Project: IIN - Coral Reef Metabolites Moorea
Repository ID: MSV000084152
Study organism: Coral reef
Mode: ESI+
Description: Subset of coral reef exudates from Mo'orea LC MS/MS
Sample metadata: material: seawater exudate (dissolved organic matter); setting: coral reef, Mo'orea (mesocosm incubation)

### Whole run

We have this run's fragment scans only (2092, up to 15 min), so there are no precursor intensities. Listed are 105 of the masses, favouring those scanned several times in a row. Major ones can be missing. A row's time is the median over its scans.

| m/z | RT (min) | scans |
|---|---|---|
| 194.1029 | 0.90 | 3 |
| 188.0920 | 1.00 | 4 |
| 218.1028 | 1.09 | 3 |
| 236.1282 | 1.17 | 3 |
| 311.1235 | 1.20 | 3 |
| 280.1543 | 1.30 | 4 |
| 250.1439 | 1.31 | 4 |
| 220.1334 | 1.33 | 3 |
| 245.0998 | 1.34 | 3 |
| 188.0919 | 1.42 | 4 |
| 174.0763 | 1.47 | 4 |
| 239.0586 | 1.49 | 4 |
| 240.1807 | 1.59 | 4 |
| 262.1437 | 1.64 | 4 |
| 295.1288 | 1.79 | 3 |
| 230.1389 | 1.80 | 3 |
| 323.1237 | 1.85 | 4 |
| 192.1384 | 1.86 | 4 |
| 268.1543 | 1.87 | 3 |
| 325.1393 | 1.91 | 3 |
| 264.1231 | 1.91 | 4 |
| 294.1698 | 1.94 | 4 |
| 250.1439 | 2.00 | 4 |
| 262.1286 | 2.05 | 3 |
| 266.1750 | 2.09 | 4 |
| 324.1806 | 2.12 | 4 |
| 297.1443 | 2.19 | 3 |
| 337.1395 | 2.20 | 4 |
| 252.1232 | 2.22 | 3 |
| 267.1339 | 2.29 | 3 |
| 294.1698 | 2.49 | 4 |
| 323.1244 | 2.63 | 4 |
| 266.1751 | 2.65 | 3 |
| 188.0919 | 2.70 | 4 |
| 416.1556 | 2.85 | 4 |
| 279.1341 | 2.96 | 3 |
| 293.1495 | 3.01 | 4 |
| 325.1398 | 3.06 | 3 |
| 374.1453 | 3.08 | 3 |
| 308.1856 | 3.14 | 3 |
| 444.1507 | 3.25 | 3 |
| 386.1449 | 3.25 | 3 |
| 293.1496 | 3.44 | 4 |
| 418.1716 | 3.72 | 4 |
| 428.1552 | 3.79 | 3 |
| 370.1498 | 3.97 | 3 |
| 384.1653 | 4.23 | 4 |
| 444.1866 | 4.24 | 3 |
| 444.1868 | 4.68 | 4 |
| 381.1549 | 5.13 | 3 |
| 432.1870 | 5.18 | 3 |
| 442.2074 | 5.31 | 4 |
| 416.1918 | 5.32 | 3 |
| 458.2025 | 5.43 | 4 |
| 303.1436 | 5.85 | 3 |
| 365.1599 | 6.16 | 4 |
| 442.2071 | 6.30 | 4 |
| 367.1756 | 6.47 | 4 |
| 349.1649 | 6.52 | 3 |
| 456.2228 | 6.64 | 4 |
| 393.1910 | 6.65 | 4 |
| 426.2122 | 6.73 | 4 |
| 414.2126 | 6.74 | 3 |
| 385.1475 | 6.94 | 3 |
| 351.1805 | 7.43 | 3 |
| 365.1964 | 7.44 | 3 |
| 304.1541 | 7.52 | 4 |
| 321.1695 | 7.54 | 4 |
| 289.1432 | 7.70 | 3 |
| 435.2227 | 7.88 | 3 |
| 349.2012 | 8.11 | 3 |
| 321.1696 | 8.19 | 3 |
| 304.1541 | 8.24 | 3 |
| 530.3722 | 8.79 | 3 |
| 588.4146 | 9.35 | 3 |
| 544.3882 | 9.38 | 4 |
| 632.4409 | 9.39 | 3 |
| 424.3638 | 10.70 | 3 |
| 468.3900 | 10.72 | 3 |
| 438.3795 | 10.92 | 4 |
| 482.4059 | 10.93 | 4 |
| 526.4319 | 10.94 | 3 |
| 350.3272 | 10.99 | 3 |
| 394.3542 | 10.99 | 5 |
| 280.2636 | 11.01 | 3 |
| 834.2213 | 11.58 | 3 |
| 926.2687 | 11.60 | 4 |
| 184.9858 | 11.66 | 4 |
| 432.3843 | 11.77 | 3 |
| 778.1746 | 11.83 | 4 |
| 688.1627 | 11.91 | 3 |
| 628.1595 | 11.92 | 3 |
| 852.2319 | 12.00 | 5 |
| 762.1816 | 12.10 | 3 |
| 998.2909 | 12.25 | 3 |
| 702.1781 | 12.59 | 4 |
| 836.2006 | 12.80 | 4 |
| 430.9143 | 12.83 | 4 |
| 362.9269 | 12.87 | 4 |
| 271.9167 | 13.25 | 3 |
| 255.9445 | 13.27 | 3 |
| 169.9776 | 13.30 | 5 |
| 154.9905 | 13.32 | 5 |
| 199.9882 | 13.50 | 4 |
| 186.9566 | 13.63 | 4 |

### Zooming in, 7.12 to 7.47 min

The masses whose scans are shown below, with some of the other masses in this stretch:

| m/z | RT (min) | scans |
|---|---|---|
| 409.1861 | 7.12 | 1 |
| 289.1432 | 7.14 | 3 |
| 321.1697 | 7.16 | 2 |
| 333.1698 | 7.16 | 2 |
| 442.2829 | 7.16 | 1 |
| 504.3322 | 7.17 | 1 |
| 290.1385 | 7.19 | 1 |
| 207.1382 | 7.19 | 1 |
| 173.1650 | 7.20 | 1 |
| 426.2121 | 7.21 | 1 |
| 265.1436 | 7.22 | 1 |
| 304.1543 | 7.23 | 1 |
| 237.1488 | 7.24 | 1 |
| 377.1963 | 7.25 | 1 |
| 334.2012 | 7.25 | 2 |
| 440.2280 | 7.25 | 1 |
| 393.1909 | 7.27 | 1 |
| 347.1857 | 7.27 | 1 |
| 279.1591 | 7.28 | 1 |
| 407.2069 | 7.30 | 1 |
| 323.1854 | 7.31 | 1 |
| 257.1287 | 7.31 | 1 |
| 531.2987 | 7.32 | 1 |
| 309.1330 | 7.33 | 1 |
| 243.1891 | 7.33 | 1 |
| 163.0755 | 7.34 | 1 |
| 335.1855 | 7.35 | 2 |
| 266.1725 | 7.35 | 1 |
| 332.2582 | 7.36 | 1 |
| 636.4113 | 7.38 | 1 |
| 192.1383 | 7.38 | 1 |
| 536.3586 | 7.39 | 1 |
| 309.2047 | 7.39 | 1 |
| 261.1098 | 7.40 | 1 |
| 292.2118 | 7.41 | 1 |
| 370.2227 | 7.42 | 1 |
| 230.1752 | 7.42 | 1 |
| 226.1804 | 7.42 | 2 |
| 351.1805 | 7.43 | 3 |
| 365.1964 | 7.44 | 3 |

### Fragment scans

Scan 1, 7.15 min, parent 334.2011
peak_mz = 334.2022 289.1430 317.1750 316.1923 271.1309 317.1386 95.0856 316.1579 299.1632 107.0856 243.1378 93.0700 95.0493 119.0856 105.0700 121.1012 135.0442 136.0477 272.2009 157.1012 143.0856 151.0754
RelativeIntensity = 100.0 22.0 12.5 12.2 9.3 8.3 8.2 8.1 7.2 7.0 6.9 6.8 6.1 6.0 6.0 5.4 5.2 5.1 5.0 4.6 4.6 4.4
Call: Ion formula C19H28NO4+; adduct and structure open. Confidence 0.99.
Peak assignments: 93.0700 = C7H9+; 95.0493 = C6H7O+; 95.0856 = C7H11+; 105.0700 = C8H9+; 107.0856 = C8H11+; 119.0856 = C9H11+; 121.1012 = C9H13+; 135.0442 = C8H7O2+; 143.0856 = C11H11+; 151.0754 = C9H11O2+; 157.1012 = C12H13+; 243.1378 = C16H19O2+; 272.2009 = C18H26NO+; 289.1430 = C17H21O4+; 299.1632 = C19H23O3+; 316.1923 = C19H26NO3+; 317.1750 = C19H25O4+; 334.2022 = precursor

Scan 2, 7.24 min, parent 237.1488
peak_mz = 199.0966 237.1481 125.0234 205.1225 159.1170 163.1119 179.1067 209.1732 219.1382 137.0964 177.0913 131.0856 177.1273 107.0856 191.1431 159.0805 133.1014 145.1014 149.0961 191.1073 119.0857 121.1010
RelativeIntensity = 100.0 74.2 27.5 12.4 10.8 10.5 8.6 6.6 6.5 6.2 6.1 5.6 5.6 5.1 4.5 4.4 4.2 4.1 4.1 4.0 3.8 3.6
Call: Ion C14H21O3+, likely [M+H]+ of C14H20O3; structure open.

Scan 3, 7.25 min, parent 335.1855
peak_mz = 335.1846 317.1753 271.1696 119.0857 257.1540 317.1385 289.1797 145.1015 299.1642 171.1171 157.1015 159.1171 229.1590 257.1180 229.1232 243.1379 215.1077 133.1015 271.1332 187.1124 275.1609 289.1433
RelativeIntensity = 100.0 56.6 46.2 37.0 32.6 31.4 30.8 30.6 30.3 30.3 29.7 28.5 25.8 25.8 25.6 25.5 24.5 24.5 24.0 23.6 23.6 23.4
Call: Ion formula C19H27O5+; adduct and structure open. Confidence 1.00.
Peak assignments: 119.0857 = C9H11+; 133.1015 = C10H13+; 145.1015 = C11H13+; 157.1015 = C12H13+; 159.1171 = C12H15+; 171.1171 = C13H15+; 187.1124 = C13H15O+; 215.1077 = C14H15O2+; 229.1232 = C15H17O2+; 229.1590 = C16H21O+; 243.1379 = C16H19O2+; 257.1180 = C16H17O3+; 257.1540 = C17H21O2+; 271.1332 = C17H19O3+; 271.1696 = C18H23O2+; 289.1433 = C17H21O4+; 289.1797 = C18H25O3+; 299.1642 = C19H23O3+; 317.1753 = C19H25O4+; 335.1846 = precursor

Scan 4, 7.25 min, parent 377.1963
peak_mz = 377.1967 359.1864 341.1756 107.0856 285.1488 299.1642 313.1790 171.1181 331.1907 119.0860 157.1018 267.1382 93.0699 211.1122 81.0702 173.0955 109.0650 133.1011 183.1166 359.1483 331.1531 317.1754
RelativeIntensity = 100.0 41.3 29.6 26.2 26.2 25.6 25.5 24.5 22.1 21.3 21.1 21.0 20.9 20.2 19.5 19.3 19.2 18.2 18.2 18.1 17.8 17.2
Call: Ion formula C21H29O6+; adduct and structure open. May be an in-source fragment. Confidence 1.00.
Peak assignments: 81.0702 = C6H9+; 93.0699 = C7H9+; 107.0856 = C8H11+; 109.0650 = C7H9O+; 119.0860 = C9H11+; 133.1011 = C10H13+; 157.1018 = C12H13+; 173.0955 = C12H13O+; 183.1166 = C14H15+; 211.1122 = C15H15O+; 267.1382 = C18H19O2+; 285.1488 = C18H21O3+; 299.1642 = C19H23O3+; 313.1790 = C20H25O3+; 317.1754 = C19H25O4+; 331.1531 = C19H23O5+; 331.1907 = C20H27O4+; 341.1756 = C21H25O4+; 359.1864 = C21H27O5+; 377.1967 = precursor

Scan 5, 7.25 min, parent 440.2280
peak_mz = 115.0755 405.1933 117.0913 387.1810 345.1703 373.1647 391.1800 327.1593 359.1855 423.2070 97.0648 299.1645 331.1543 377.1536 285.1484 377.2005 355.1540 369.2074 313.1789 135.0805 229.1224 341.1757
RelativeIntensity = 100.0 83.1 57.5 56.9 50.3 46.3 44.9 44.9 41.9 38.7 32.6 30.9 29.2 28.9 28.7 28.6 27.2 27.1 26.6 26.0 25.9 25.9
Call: Ion C22H34NO8+, likely [M+NH4]+ of C22H30O8; structure open. Confidence 0.97.
Peak assignments: 97.0648 = C6H9O+; 115.0755 = C6H11O2+; 117.0913 = C6H13O2+; 135.0805 = C9H11O+; 229.1224 = C15H17O2+; 299.1645 = C19H23O3+; 313.1789 = C20H25O3+; 327.1593 = C20H23O4+; 331.1543 = C19H23O5+; 341.1757 = C21H25O4+; 345.1703 = C20H25O5+; 355.1540 = C21H23O5+; 359.1855 = C21H27O5+; 373.1647 = C21H25O6+; 387.1810 = C22H27O6+

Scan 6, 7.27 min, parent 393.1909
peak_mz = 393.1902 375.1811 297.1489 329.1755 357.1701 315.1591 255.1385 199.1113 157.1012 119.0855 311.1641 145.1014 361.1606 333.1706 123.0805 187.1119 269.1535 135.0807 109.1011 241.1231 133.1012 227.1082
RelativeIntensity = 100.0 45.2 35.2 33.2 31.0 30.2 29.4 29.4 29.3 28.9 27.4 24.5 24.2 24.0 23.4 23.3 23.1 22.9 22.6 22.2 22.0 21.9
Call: Ion C21H29O7+, likely [M+H]+ of C21H28O7; structure open. Confidence 0.74.
Peak assignments: 109.1011 = C8H13+; 119.0855 = C9H11+; 123.0805 = C8H11O+; 133.1012 = C10H13+; 135.0807 = C9H11O+; 145.1014 = C11H13+; 157.1012 = C12H13+; 187.1119 = C13H15O+; 199.1113 = C14H15O+; 241.1231 = C16H17O2+; 255.1385 = C17H19O2+; 269.1535 = C18H21O2+; 297.1489 = C19H21O3+; 311.1641 = C20H23O3+; 315.1591 = C19H23O4+; 329.1755 = C20H25O4+; 333.1706 = C19H25O5+; 357.1701 = C21H25O5+; 375.1811 = C21H27O6+; 393.1902 = precursor

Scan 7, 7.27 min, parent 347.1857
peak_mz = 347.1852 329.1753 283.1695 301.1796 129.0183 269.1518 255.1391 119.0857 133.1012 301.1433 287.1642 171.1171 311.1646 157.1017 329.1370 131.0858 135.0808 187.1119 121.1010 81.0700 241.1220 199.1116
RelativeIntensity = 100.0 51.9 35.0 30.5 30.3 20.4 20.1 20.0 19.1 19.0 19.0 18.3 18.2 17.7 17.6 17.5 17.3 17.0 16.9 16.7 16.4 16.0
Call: Ion formula C20H27O5+; adduct and structure open. Confidence 0.99.
Peak assignments: 81.0700 = C6H9+; 119.0857 = C9H11+; 121.1010 = C9H13+; 129.0183 = C5H5O4+; 131.0858 = C10H11+; 133.1012 = C10H13+; 135.0808 = C9H11O+; 157.1017 = C12H13+; 171.1171 = C13H15+; 187.1119 = C13H15O+; 199.1116 = C14H15O+; 241.1220 = C16H17O2+; 255.1391 = C17H19O2+; 283.1695 = C19H23O2+; 287.1642 = C18H23O3+; 301.1433 = C18H21O4+; 301.1796 = C19H25O3+; 311.1646 = C20H23O3+; 329.1753 = C20H25O4+; 347.1852 = precursor

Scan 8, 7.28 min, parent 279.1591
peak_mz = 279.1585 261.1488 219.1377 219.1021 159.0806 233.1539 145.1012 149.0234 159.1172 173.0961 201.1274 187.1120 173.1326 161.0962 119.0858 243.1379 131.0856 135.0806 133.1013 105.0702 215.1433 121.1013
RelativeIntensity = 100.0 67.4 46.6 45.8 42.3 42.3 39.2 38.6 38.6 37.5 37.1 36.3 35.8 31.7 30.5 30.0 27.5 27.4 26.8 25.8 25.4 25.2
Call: Ion formula C16H23O4+; adduct and structure open. Confidence 0.99.
Peak assignments: 105.0702 = C8H9+; 119.0858 = C9H11+; 121.1013 = C9H13+; 131.0856 = C10H11+; 133.1013 = C10H13+; 135.0806 = C9H11O+; 145.1012 = C11H13+; 149.0234 = C8H5O3+; 159.0806 = C11H11O+; 159.1172 = C12H15+; 161.0962 = C11H13O+; 173.0961 = C12H13O+; 173.1326 = C13H17+; 187.1120 = C13H15O+; 201.1274 = C14H17O+; 215.1433 = C15H19O+; 219.1021 = C13H15O3+; 219.1377 = C14H19O2+; 233.1539 = C15H21O2+; 243.1379 = C16H19O2+; 261.1488 = C16H21O3+; 279.1585 = precursor

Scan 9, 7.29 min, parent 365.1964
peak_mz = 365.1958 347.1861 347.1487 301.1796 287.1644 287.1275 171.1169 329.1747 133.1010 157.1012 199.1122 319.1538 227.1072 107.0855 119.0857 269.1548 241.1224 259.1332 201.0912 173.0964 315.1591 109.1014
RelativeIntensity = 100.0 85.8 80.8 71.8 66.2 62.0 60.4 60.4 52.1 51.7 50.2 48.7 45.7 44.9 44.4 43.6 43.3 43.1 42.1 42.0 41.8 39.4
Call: Ion C20H29O6+, likely [M+H]+ of C20H28O6; structure open. Confidence 0.83.
Peak assignments: 107.0855 = C8H11+; 109.1014 = C8H13+; 119.0857 = C9H11+; 133.1010 = C10H13+; 157.1012 = C12H13+; 171.1169 = C13H15+; 173.0964 = C12H13O+; 199.1122 = C14H15O+; 201.0912 = C13H13O2+; 259.1332 = C16H19O3+; 269.1548 = C18H21O2+; 287.1275 = C17H19O4+; 287.1644 = C18H23O3+; 301.1796 = C19H25O3+; 315.1591 = C19H23O4+; 319.1538 = C18H23O5+; 329.1747 = C20H25O4+; 347.1861 = C20H27O5+; 365.1958 = precursor

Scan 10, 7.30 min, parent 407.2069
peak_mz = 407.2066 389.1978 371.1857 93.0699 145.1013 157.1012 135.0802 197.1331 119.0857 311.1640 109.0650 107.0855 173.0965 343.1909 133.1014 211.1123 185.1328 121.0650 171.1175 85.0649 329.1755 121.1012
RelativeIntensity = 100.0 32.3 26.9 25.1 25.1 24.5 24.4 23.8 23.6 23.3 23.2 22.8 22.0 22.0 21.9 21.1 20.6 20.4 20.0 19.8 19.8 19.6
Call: Ion C22H31O7+, likely [M+H]+ of C22H30O7; structure open. Confidence 0.94.
Peak assignments: 85.0649 = C5H9O+; 93.0699 = C7H9+; 107.0855 = C8H11+; 109.0650 = C7H9O+; 119.0857 = C9H11+; 121.0650 = C8H9O+; 121.1012 = C9H13+; 133.1014 = C10H13+; 135.0802 = C9H11O+; 145.1013 = C11H13+; 157.1012 = C12H13+; 171.1175 = C13H15+; 173.0965 = C12H13O+; 185.1328 = C14H17+; 197.1331 = C15H17+; 211.1123 = C15H15O+; 311.1640 = C20H23O3+; 329.1755 = C20H25O4+; 343.1909 = C21H27O4+; 371.1857 = C22H27O5+; 389.1978 = C22H29O6+; 407.2066 = precursor
Possible structures for C22H30O7 [M+H]+ (probability): COC1=CC(C)C2CC3OC(O)C(O)C4C(C)=C(OC)C(=O)C(C2(C)C1=O)C34C 8%; Picrasin E, COC1=CC(C)C2CC3OC(=O)CC4(O)C(C)C5OCOC5C(C2(C)C1=O)C34C 7%; COC1=CC(C)C2CC3OC(=O)CC4C(C)(O)C5OCOC5C(C2(C)C1=O)C34C 5%; none of these 80%

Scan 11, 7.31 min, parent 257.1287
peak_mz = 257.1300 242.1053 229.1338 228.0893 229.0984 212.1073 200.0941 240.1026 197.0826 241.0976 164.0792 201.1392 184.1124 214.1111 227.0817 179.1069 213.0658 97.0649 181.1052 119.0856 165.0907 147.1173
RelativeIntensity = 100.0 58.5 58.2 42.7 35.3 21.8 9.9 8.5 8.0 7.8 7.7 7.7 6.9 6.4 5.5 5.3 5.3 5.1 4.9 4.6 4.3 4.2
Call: Ion formula C15H17N2O2+; adduct and structure open. Confidence 1.00.
Peak assignments: 97.0649 = C6H9O+; 119.0856 = C9H11+; 147.1173 = C11H15+; 165.0907 = C10H13O2+; 179.1069 = C11H15O2+; 184.1124 = C13H14N+; 200.0941 = C12H12N2O+•; 201.1392 = C13H17N2+; 212.1073 = C14H14NO+; 213.0658 = C12H9N2O2+; 227.0817 = C13H11N2O2+; 228.0893 = C13H12N2O2+•; 229.1338 = C14H17N2O+; 240.1026 = C15H14NO2+; 241.0976 = C14H13N2O2+; 242.1053 = C14H14N2O2+•; 257.1300 = precursor

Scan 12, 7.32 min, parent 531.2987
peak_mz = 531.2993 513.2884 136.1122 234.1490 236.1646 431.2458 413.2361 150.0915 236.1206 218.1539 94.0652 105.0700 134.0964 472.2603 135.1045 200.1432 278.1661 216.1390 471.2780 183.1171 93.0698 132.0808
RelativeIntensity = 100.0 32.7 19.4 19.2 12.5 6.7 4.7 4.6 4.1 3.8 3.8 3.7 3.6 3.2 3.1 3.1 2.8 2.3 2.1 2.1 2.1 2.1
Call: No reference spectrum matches. Tentative formulas, best first: C30H44ClN2O4+, score 0.15. Mass differences fit H2O to 513.2884. By mass alone: 150.0915 C9H12NO+, 136.1122 C9H14N+, 134.0964 C9H12N+, 132.0808 C9H10N+, 105.0700 C8H9+, 94.0652 C6H8N+, 93.0698 C7H9+.

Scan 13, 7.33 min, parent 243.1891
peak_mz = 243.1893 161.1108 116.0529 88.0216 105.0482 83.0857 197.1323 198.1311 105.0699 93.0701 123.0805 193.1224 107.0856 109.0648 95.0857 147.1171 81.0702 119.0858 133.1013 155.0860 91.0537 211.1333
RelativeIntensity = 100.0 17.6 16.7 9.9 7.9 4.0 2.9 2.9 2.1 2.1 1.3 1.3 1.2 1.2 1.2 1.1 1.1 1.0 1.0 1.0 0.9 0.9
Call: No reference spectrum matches. Tentative formulas, best first: C13H27N2S+, score 0.59. The first would be C13H26N2S as [M+H]+. Assuming C13H27N2S+: assigned ions: 198.1311 C11H20NS+, 161.1108 C7H17N2S+, 133.1013 C10H13+, 119.0858 C9H11+, 116.0529 C5H10NS+, 107.0856 C8H11+, 105.0699 C8H9+, 105.0482 C3H9N2S+, 95.0857 C7H11+, 93.0701 C7H9+, 91.0537 C7H7+, 88.0216 C3H6NS+, 83.0857 C6H11+, 81.0702 C6H9+. Mass differences fit C2H7N to 198.1311.

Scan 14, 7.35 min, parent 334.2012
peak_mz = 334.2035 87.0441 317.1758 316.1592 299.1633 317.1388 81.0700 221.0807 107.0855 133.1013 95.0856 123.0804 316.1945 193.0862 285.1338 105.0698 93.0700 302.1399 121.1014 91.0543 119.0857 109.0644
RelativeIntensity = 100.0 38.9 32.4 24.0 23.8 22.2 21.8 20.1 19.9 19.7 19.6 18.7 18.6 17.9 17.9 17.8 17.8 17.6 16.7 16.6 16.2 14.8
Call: Ion C19H28NO4+, likely [M+NH4]+ of C19H24O4; structure open. Confidence 0.84.
Peak assignments: 81.0700 = C6H9+; 87.0441 = C4H7O2+; 91.0543 = C7H7+; 93.0700 = C7H9+; 95.0856 = C7H11+; 105.0698 = C8H9+; 107.0855 = C8H11+; 109.0644 = C7H9O+; 119.0857 = C9H11+; 121.1014 = C9H13+; 123.0804 = C8H11O+; 133.1013 = C10H13+; 193.0862 = C11H13O3+; 221.0807 = C12H13O4+; 299.1633 = C19H23O3+; 317.1758 = C19H25O4+; 334.2035 = precursor

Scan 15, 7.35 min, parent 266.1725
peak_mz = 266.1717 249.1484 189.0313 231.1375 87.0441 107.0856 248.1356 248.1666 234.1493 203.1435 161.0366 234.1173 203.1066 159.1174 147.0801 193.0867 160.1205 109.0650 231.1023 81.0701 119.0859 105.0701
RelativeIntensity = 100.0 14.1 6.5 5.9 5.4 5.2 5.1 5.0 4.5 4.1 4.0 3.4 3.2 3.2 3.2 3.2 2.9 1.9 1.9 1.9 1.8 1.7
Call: Ion formula C13H25NNaO3+; adduct and structure open. This ion alone may not settle the call.

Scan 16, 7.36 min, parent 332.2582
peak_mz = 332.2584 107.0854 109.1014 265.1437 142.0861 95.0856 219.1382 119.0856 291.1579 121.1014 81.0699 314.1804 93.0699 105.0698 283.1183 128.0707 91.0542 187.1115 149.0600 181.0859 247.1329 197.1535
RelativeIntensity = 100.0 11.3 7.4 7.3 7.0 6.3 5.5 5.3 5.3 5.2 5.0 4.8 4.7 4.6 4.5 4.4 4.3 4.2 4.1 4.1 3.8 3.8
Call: Tentative composition C21H34NO2+. Confidence 0.72.
Peak assignments: 81.0699 = C6H9+; 91.0542 = C7H7+; 93.0699 = C7H9+; 95.0856 = C7H11+; 105.0698 = C8H9+; 107.0854 = C8H11+; 109.1014 = C8H13+; 119.0856 = C9H11+; 121.1014 = C9H13+; 128.0707 = C6H10NO2+; 142.0861 = C7H12NO2+; 149.0600 = C9H9O2+; 187.1115 = C13H15O+; 197.1535 = C12H21O2+; 219.1382 = C14H19O2+; 332.2584 = precursor

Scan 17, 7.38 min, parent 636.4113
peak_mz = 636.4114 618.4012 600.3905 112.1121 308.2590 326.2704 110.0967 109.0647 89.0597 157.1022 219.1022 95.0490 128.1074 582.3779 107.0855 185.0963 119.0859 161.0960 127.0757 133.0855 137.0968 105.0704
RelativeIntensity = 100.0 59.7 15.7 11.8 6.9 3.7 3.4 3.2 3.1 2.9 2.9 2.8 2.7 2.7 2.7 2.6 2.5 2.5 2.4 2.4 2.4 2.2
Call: Tentative composition C35H58NO9+. This scan alone may not settle the call. Confidence 0.80.
Peak assignments: 95.0490 = C6H7O+; 107.0855 = C8H11+; 109.0647 = C7H9O+; 110.0967 = C7H12N+; 112.1121 = C7H14N+; 119.0859 = C9H11+; 127.0757 = C7H11O2+; 128.1074 = C7H14NO+; 157.1022 = C12H13+; 161.0960 = C11H13O+; 185.0963 = C13H13O+; 219.1022 = C13H15O3+; 308.2590 = C19H34NO2+; 326.2704 = C19H36NO3+; 582.3779 = C35H52NO6+; 600.3905 = C35H54NO7+; 618.4012 = C35H56NO8+; 636.4114 = precursor

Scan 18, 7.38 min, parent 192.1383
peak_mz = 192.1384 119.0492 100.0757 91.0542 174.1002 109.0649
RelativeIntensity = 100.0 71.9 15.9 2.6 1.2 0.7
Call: [M+H]+ of C12H17NO; best candidate, uncertain: DEET, CCN(CC)C(=O)c1cccc(C)c1. Confidence 0.69.
Peak assignments: 100.0757 = C5H10NO+; 119.0492 = C8H7O+; 192.1384 = precursor
Possible structures for C12H17NO [M+H]+ (probability): DEET, CCN(CC)C(=O)c1cccc(C)c1 69%; none of these 31%

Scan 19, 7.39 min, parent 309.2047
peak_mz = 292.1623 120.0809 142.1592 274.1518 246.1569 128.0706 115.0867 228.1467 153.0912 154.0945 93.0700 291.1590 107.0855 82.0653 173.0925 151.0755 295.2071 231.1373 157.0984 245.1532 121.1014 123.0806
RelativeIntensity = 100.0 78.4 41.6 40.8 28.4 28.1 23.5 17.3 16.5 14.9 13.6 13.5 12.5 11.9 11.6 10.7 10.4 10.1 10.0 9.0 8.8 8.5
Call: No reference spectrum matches. No confident formula. By mass alone: 142.1592 C9H20N+, 123.0806 C8H11O+, 121.1014 C9H13+, 120.0809 C8H10N+, 115.0867 C5H11N2O+, 107.0855 C8H11+, 93.0700 C7H9+, 82.0653 C5H8N+.

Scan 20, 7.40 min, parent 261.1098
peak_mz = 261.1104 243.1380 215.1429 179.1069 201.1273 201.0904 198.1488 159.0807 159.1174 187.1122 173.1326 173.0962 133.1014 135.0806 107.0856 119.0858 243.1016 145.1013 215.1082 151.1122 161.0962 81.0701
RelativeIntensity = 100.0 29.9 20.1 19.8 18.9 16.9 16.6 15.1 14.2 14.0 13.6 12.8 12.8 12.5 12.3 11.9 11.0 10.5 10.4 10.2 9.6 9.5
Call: Ion C13H18NaO4+, likely [M+Na]+ of C13H18O4; structure open. Confidence 0.88.
Peak assignments: 81.0701 = C6H9+; 107.0856 = C8H11+; 119.0858 = C9H11+; 133.1014 = C10H13+; 135.0806 = C9H11O+; 145.1013 = C11H13+; 151.1122 = C10H15O+; 159.0807 = C11H11O+; 159.1174 = C12H15+; 161.0962 = C11H13O+; 173.0962 = C12H13O+; 179.1069 = C11H15O2+; 187.1122 = C13H15O+; 201.0904 = C13H13O2+; 261.1104 = precursor

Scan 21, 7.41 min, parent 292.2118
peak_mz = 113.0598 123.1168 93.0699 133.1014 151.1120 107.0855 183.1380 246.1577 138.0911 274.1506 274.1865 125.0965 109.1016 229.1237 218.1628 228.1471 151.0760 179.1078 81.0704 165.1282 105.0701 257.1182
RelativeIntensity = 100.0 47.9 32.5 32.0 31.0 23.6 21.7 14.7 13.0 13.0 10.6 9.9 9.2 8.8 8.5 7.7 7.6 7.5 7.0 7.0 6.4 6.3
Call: Ion C14H30NO5+, likely [M+NH4]+ of C14H26O5; structure open. Confidence 0.81.
Peak assignments: 81.0704 = C6H9+; 93.0699 = C7H9+; 105.0701 = C8H9+; 107.0855 = C8H11+; 109.1016 = C8H13+; 113.0598 = C6H9O2+; 123.1168 = C9H15+; 125.0965 = C8H13O+; 133.1014 = C10H13+; 151.0760 = C9H11O2+; 151.1120 = C10H15O+; 165.1282 = C11H17O+; 179.1078 = C11H15O2+; 183.1380 = C11H19O2+

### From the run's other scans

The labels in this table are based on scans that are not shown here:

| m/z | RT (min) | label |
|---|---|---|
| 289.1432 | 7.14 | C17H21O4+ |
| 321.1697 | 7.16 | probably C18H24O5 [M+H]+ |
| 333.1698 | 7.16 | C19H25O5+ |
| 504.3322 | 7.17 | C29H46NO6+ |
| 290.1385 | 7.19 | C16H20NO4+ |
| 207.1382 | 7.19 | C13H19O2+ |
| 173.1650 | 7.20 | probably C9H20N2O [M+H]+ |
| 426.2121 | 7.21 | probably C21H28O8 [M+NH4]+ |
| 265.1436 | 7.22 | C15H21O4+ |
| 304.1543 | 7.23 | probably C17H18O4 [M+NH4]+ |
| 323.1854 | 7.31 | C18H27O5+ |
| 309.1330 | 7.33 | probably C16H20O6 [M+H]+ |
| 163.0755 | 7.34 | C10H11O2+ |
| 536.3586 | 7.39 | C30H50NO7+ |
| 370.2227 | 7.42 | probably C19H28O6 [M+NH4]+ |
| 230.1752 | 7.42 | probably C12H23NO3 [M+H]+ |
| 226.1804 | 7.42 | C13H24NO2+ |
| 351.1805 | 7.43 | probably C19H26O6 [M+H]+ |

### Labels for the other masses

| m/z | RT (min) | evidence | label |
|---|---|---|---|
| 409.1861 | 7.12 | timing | probably [M+H]+ of the molecule that gives 426.2121 (C21H28O8) |
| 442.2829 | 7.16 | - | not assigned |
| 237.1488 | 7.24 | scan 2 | probably C14H20O3 [M+H]+ |
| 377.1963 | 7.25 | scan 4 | C21H29O6+ |
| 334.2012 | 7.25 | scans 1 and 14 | probably C19H24O4 [M+NH4]+ |
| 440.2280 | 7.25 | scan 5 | probably C22H30O8 [M+NH4]+ |
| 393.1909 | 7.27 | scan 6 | probably C21H28O7 [M+H]+ |
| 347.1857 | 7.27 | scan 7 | C20H27O5+ |
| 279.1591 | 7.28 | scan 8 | C16H23O4+ |
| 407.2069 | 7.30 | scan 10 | probably C22H30O7 [M+H]+ |
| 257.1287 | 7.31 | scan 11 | C15H17N2O2+ |
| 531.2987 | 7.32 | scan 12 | not assigned |
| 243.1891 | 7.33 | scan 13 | not assigned |
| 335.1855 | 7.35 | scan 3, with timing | probably [M+H-H2O]+ of the molecule that gives 370.2227 (C19H28O6) |
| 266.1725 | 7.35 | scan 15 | probably C13H25NNaO3+ |
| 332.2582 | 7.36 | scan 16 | tentatively C21H34NO2+ |
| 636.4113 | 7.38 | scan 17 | tentatively C35H58NO9+ |
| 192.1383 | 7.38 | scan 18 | tentatively DEET, C12H17NO [M+H]+ |
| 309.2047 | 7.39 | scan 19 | not assigned |
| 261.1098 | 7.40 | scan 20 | probably C13H18O4 [M+Na]+ |
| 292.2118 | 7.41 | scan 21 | probably C14H26O5 [M+NH4]+ |
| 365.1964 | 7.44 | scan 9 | probably C20H28O6 [M+H]+ |

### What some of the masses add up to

- At 7.21 min, 2 masses probably come from one molecule, C21H28O8: 426.2121 [M+NH4]+ and 409.1861 [M+H]+.
- At 7.42 min, 2 masses probably come from one molecule, C19H28O6: 370.2227 [M+NH4]+ and 335.1855 [M+H-H2O]+.